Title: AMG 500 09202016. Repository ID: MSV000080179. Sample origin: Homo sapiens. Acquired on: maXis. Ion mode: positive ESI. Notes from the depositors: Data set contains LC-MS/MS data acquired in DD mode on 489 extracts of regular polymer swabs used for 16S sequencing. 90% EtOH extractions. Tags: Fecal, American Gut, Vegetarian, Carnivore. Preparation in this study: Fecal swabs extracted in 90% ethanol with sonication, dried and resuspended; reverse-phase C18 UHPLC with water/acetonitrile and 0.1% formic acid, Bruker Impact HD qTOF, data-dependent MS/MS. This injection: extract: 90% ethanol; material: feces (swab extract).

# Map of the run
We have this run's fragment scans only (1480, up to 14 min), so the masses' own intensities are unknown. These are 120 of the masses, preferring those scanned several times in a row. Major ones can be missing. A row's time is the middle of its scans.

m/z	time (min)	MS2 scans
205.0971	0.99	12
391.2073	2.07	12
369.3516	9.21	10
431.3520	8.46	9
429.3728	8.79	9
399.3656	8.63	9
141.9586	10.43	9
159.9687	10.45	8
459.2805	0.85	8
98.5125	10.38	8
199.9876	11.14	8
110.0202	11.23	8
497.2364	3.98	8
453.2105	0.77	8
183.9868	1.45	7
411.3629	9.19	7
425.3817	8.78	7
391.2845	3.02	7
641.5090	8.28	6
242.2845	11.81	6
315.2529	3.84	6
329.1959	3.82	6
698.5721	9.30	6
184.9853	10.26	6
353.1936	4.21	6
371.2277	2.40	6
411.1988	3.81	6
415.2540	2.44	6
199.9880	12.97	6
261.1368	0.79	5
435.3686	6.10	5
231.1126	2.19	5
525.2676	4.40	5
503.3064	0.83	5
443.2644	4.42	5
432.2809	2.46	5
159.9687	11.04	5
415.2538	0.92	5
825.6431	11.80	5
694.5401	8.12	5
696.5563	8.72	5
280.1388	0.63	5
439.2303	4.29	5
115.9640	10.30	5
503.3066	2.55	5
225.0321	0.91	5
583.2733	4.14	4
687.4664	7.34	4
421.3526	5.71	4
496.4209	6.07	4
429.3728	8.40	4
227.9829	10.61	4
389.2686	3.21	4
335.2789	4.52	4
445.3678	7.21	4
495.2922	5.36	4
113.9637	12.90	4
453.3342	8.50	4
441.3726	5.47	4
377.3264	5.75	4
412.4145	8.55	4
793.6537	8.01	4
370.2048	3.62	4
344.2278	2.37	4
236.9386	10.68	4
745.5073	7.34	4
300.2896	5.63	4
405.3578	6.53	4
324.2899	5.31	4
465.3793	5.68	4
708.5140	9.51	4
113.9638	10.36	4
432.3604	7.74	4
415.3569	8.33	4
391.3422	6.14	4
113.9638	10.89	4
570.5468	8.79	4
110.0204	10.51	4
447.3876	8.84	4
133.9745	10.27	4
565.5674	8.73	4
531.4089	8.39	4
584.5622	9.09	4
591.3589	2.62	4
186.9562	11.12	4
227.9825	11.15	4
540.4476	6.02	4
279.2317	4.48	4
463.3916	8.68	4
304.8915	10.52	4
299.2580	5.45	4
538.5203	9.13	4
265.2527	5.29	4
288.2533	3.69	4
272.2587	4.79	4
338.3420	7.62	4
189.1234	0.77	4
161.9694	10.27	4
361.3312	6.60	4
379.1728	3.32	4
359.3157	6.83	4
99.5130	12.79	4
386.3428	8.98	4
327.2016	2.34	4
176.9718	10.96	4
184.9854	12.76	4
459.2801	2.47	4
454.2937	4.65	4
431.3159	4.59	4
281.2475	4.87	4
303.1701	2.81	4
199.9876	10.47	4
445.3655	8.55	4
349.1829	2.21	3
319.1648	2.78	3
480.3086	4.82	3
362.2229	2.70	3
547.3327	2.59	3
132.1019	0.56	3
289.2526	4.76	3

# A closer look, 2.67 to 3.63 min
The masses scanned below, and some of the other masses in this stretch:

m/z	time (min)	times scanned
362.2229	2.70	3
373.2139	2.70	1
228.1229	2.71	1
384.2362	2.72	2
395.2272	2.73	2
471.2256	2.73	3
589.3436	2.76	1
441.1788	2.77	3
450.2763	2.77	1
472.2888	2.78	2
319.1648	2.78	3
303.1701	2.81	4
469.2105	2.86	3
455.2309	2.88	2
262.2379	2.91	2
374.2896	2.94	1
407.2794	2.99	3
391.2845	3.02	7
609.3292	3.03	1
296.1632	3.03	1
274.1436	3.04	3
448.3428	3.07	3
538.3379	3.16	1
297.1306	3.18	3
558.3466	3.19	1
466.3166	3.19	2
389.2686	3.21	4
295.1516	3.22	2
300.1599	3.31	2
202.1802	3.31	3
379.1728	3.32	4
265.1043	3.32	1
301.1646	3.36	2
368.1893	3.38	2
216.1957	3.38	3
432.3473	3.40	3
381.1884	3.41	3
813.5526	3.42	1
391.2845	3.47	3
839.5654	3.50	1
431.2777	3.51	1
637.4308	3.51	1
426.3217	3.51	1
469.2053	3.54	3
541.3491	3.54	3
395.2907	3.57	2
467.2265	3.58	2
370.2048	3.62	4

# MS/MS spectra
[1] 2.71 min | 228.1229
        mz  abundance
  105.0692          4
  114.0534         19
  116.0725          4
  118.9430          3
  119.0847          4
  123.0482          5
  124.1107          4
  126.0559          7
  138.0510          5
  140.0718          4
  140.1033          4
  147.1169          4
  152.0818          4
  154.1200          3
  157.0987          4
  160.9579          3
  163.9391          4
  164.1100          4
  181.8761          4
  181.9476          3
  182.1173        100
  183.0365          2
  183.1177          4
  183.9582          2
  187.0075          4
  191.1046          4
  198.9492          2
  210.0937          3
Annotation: Tentative composition C11H18NO4+. Another ion of the same compound would help confirm this. Confidence 0.74.
Annotated peaks: 119.0847 C9H11+ (loss of C2H7NO4) | 182.1173 C10H16NO2+ (loss of CH2O2)

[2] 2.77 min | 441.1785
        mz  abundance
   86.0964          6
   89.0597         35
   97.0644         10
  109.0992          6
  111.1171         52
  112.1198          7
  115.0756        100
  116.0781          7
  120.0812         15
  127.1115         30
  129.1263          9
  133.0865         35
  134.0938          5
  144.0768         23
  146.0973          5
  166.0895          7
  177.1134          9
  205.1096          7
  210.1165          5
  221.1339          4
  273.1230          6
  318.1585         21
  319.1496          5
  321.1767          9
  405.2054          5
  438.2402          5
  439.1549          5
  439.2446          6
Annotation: By mass alone: 144.0768 C5H10N3O2+, 133.0865 C6H13O3+, 127.1115 C8H15O+, 120.0812 C8H10N+, 115.0756 C6H11O2+, 111.1171 C8H15+, 97.0644 C6H9O+, 89.0597 C4H9O2+, 86.0964 C5H12N+. Commonly read as 133.0865 (polyethylene glycol unit), 89.0597 (polyethylene glycol unit), though other structures fit. No confident formula. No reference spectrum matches.

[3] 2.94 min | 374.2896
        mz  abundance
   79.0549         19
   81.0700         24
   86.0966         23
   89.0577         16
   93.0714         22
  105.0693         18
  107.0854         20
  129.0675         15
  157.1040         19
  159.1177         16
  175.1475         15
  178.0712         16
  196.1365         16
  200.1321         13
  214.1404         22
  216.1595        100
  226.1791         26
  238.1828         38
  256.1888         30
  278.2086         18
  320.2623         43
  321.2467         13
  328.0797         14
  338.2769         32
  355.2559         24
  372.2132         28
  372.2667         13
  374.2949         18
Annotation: By mass alone: 107.0854 C8H11+, 86.0966 C5H12N+, 81.0700 C6H9+. Commonly read as 86.0966 (leucine or isoleucine immonium), though other structures fit. No confident formula. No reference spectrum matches.

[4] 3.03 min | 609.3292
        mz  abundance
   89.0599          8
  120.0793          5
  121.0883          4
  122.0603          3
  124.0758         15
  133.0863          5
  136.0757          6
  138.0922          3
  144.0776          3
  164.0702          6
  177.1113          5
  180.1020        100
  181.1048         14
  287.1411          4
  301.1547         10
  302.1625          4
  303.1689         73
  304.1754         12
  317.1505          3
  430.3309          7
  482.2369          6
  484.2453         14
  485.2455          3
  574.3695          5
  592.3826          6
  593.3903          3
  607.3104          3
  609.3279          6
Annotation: Likely formula C33H44N4O7 ([M+H]+, ion C33H45N4O7+). Confidence 0.83. Class: Tetrapyrroles and derivatives.
Annotated peaks: 124.0758 C7H10NO+ | 136.0757 C8H10NO+ | 164.0702 C9H10NO2+ | 180.1020 C10H14NO2+ | 301.1547 C17H21N2O3+ | 304.1754 C14H26NO6+ | 484.2453 C26H34N3O6+ (loss of C7H11NO) | 609.3279 precursor

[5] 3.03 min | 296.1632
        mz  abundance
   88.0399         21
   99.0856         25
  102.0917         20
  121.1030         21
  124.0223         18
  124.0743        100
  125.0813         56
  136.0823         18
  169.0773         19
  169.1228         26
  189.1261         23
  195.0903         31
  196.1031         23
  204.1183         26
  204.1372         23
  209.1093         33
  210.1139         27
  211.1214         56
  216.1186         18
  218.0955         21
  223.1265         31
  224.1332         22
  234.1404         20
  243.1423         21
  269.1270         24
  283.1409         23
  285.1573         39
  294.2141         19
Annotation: By mass alone: 169.1228 C10H17O2+, 102.0917 C5H12NO+. No confident formula. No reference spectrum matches.

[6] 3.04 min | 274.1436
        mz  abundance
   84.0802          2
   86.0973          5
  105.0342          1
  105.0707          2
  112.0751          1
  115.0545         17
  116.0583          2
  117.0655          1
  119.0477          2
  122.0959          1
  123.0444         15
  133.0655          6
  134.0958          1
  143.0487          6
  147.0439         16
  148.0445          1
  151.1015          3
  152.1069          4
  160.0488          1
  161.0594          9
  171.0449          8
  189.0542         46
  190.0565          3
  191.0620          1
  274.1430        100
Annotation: [M+H]+ of C16H19NO3; best candidate, uncertain: O=C(C=CC=Cc1ccc(O)c(O)c1)N1CCCCC1. Confidence 0.64.
Annotated peaks: 86.0973 C5H12N+ (loss of C11H8O3) | 105.0707 C8H9+ (loss of C8H11NO3) | 115.0545 C9H7+ (loss of C7H13NO3) | 123.0444 C7H7O2+ (loss of C9H13NO) | 133.0655 C9H9O+ (loss of C7H11NO2) | 143.0487 C10H7O+ (loss of C6H13NO2) | 147.0439 C9H7O2+ (loss of C7H13NO) | 152.1069 C9H14NO+ (loss of C7H6O2) | 161.0594 C10H9O2+ (loss of C6H11NO) | 171.0449 C11H7O2+ (loss of C5H13NO) | 189.0542 C11H9O3+ (loss of C5H11N) | 274.1430 precursor
Chance of each structure for C16H19NO3 [M+H]+: O=C(C=CC=Cc1ccc(O)c(O)c1)N1CCCCC1: 64% | O=C(C=CC=Cc1cccc(O)c1O)N1CCCCC1 (in silico): 3% | other: 33%

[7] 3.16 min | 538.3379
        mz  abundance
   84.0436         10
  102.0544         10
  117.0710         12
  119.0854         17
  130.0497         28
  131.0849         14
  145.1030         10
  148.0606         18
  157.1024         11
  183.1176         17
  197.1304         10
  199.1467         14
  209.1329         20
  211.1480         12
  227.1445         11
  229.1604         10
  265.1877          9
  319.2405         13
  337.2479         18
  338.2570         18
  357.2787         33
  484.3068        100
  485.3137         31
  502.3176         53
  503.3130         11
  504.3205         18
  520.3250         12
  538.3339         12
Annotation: [M+H]+ of C29H47NO8; probably Glu-CA, CC(CCC(=O)NC(CCC(=O)O)C(=O)O)C1CCC2C3C(O)CC4CC(O)CCC4(C)C3CC(O)C12C or a near isomer. Confidence 0.83. Class: Steroids and steroid derivatives.
Annotated peaks: 84.0436 C4H6NO+ | 102.0544 C4H8NO2+ | 117.0710 C9H9+ | 119.0854 C9H11+ | 130.0497 C5H8NO3+ | 131.0849 C10H11+ | 148.0606 C5H10NO4+ | 183.1176 C14H15+ | 209.1329 C16H17+ | 211.1480 C16H19+ | 357.2787 C24H37O2+ (loss of C5H11NO6) | 484.3068 C29H42NO5+ (loss of 3 H2O) | 485.3137 C29H43NO5+• | 502.3176 C29H44NO6+ (loss of 2 H2O) | 538.3339 precursor
Chance of each structure for C29H47NO8 [M+H]+: Glu-CA, CC(CCC(=O)NC(CCC(=O)O)C(=O)O)C1CCC2C3C(O)CC4CC(O)CCC4(C)C3CC(O)C12C: 25% | other: 75%

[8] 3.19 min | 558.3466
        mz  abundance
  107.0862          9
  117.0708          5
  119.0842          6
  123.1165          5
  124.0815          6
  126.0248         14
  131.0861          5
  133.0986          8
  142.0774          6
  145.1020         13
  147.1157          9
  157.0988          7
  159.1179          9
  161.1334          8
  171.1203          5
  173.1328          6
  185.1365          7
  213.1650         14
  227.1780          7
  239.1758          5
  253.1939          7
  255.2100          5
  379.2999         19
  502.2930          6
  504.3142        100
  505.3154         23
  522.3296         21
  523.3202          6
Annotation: Tentative composition C29H52NO7S+. The call may need more than this one scan. Confidence 0.72.
Annotated peaks: 107.0862 C8H11+ | 117.0708 C9H9+ | 123.1165 C9H15+ | 131.0861 C10H11+ | 145.1020 C11H13+ | 159.1179 C12H15+ | 161.1334 C12H17+ | 171.1203 C10H19S+ | 173.1328 C13H17+ | 185.1365 C11H21S+ | 255.2100 C19H27+ | 379.2999 C27H39O+ | 504.3142 C29H46NO4S+ (loss of 3 H2O)
Chance of each structure for C29H51NO7S [M+H]+: CC(CCC(O)C(C)C(=O)NCCS(=O)(=O)O)C1CCC2C3C(O)CC4CC(O)CCC4(C)C3CCC12C (in silico): 9% | CC(CCCC(C)C1CCC2C3C(O)CC4CC(O)CCC4(C)C3CC(O)C12C)C(=O)NCCS(=O)(=O)O: 4% | other: 87%

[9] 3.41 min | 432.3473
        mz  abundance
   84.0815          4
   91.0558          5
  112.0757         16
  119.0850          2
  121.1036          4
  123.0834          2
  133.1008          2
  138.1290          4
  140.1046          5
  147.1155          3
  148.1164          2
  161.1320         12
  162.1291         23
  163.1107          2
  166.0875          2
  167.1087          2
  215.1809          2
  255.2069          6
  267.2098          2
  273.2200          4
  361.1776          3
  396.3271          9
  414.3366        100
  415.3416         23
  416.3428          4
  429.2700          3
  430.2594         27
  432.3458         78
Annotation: Composition C27H46NO3+; not identified further. A better scan would help confirm this. Confidence 0.97.
Annotated peaks: 112.0757 C6H10NO+ | 161.1320 C12H17+ | 396.3271 C27H42NO+ (loss of 2 H2O) | 414.3366 C27H44NO2+ (loss of H2O) | 432.3458 precursor

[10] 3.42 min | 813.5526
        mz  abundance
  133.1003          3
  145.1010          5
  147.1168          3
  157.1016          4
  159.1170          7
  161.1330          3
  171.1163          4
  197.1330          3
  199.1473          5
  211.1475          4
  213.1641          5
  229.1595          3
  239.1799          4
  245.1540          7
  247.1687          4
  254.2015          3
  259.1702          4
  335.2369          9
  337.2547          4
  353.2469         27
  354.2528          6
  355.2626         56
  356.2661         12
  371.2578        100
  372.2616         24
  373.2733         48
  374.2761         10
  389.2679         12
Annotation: Tentatively 3-alpha-7-beta-12-keto, CC(CCC(=O)O)C1CCC2C3C(O)CC4CC(O)CCC4(C)C3CC(=O)C12C or a related isomer (C24H38O5, [2M+H]+). Another ion of the same compound would help confirm this. Confidence 0.57.
Annotated peaks: 145.1010 C11H13+ | 159.1170 C12H15+ | 199.1473 C15H19+ | 211.1475 C16H19+ | 213.1641 C16H21+ | 245.1540 C16H21O2+ | 247.1687 C16H23O2+ | 335.2369 C24H31O+ | 353.2469 C24H33O2+ | 355.2626 C24H35O2+ | 371.2578 C24H35O3+ | 373.2733 C24H37O3+ | 389.2679 C24H37O4+

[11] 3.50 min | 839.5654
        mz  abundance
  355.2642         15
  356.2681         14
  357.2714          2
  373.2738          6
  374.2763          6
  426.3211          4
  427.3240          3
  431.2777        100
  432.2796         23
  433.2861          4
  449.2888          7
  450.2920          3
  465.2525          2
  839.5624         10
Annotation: Composition C48H80NaO10+; not identified further. Confidence 1.00. Class: Steroids and steroid derivatives.
Annotated peaks: 355.2642 C24H35O2+ | 356.2681 C22H37NaO2+• | 373.2738 C24H37O3+ | 431.2777 C24H40NaO5+ | 839.5624 precursor

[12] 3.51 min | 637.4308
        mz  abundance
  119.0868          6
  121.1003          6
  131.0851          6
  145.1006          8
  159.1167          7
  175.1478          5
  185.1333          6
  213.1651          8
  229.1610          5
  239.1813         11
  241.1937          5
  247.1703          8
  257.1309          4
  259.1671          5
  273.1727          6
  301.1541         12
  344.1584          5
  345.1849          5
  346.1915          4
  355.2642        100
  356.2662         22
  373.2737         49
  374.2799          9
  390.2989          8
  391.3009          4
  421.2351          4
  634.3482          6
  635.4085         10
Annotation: Composition C36H61O9+; not identified further. Confidence 0.93.
Annotated peaks: 131.0851 C10H11+ | 145.1006 C11H13+ | 159.1167 C12H15+ | 175.1478 C13H19+ | 185.1333 C14H17+ | 247.1703 C16H23O2+ | 345.1849 C24H25O2+ | 355.2642 C24H35O2+ | 373.2737 C24H37O3+

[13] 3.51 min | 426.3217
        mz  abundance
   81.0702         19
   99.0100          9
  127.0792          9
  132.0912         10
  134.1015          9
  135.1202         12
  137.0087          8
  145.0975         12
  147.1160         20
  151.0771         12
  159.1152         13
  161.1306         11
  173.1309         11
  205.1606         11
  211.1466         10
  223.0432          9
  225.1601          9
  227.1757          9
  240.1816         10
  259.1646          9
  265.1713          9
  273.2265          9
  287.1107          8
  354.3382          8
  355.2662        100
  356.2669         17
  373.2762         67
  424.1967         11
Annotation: Composition C24H44NO5+; not identified further.

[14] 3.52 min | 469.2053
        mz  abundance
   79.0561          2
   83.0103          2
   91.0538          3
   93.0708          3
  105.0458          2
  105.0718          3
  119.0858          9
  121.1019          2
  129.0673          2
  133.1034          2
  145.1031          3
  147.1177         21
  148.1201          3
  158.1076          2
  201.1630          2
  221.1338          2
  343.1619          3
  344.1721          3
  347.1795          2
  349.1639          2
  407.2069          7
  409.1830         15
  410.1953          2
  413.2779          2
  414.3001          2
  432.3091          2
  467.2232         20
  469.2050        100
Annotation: Tentative composition C21H34NaO10+. Another ion of the same compound would help confirm this. Confidence 0.55.
Annotated peaks: 83.0103 C2H4NaO2+ | 91.0538 C7H7+ | 93.0708 C7H9+ | 119.0858 C9H11+ | 121.1019 C9H13+ | 147.1177 C11H15+ | 201.1630 C15H21+ | 349.1639 C19H25O6+ | 409.1830 C19H30NaO8+ (loss of C2H4O2) | 469.2050 precursor

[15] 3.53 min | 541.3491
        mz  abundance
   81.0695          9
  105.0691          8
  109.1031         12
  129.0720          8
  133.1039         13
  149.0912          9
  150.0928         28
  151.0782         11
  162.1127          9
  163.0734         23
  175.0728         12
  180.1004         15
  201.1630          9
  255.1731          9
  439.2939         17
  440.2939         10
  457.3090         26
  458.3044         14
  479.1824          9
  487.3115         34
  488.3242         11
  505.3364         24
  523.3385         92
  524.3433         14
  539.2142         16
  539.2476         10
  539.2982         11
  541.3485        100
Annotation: Tentative composition C31H50NaO6+.

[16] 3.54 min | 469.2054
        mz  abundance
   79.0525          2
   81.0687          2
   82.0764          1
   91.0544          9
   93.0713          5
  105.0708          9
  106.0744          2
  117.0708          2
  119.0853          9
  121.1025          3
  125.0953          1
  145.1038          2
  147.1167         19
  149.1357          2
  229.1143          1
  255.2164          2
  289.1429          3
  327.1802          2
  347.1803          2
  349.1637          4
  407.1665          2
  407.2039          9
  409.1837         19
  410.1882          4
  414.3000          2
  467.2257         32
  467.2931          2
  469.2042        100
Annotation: Mass differences fit C2H4O2 to 409.1837. By mass alone: 147.1167 C11H15+, 119.0853 C9H11+, 91.0544 C7H7+. Commonly read as 91.0544 (benzyl or tropylium), though other structures fit. No confident formula. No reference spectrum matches.

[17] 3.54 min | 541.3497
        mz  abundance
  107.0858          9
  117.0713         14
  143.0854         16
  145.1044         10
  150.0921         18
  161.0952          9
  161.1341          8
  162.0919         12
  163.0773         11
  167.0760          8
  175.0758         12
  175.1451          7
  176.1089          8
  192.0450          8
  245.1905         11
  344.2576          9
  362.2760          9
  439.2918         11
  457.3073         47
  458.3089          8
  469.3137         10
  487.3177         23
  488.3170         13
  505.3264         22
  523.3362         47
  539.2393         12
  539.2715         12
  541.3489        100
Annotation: Tentative composition C31H50NaO6+. Another ion of the same compound would help confirm this.

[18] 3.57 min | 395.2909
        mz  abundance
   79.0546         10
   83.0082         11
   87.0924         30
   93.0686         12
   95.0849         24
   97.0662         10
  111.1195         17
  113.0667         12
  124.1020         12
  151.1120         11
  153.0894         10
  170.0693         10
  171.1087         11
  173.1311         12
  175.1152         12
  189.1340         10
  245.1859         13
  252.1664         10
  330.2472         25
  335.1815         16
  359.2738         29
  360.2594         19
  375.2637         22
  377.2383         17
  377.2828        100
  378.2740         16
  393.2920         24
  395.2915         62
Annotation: Tentative composition C22H39N2O4+. A better scan would help confirm this.

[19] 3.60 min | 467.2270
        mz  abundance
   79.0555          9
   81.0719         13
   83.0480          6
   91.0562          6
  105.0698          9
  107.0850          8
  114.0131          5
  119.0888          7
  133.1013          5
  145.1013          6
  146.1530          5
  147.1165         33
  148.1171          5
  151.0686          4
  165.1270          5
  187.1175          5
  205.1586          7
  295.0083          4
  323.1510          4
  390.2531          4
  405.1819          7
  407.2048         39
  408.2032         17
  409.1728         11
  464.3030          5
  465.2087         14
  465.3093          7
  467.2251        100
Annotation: By mass alone: 147.1165 C11H15+, 145.1013 C11H13+, 133.1013 C10H13+, 105.0698 C8H9+. No confident formula. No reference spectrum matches.

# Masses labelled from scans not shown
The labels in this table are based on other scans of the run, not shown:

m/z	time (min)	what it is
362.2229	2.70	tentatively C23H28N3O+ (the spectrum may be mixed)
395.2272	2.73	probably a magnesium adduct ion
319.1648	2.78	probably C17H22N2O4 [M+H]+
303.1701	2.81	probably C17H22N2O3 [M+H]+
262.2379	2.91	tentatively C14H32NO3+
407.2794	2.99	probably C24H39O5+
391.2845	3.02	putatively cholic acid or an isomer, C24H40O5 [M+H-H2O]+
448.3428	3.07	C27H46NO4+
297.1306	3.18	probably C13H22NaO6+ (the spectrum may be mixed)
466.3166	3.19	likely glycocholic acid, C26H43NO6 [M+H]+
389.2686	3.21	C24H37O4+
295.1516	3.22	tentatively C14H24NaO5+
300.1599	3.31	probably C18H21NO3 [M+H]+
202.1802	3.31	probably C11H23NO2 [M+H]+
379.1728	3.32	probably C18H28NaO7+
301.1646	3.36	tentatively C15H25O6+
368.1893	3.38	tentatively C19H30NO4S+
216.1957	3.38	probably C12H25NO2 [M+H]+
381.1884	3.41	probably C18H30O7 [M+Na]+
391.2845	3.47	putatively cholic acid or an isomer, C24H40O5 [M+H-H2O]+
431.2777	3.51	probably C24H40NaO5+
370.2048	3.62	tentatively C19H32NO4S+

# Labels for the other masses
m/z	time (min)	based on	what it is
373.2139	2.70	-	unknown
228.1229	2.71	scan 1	tentatively C11H18NO4+
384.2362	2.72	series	likely an ethoxylated polymer, in a series with steps of C2H4O
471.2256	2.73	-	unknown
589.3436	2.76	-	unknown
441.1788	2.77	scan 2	unknown
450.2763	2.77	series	likely an ethoxylated polymer, in a series with steps of C2H4O
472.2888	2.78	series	likely an ethoxylated polymer, in a series with steps of C2H4O
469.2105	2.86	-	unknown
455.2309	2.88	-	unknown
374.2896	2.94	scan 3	unknown
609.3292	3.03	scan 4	probably C33H44N4O7 [M+H]+
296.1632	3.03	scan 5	unknown
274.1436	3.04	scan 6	tentatively O=C(C=CC=Cc1ccc(O)c(O)c1)N1CCCCC1, C16H19NO3 [M+H]+
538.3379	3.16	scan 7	likely Glu-CA or an isomer, C29H47NO8 [M+H]+
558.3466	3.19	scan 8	tentatively C29H52NO7S+
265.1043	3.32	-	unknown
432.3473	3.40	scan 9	probably C27H46NO3+
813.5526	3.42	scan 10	tentatively 3-alpha-7-beta-12-keto or an isomer, C24H38O5 [2M+H]+
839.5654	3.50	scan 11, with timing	probably [2M+Na]+ of the molecule that gives 391.2845 (putatively cholic acid or an isomer)
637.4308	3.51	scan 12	C36H61O9+
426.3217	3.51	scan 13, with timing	probably [M+NH4]+ of the molecule that gives 391.2845 (putatively cholic acid or an isomer)
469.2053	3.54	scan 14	tentatively C21H34NaO10+
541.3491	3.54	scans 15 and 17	tentatively C31H50NaO6+
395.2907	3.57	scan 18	tentatively C22H39N2O4+
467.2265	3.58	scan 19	unknown

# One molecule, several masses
- At 3.47 min, 3 masses probably come from one molecule, putatively cholic acid or an isomer (C24H40O5): 391.2845 [M+H-H2O]+, 426.3217 [M+NH4]+ and 839.5654 [2M+Na]+.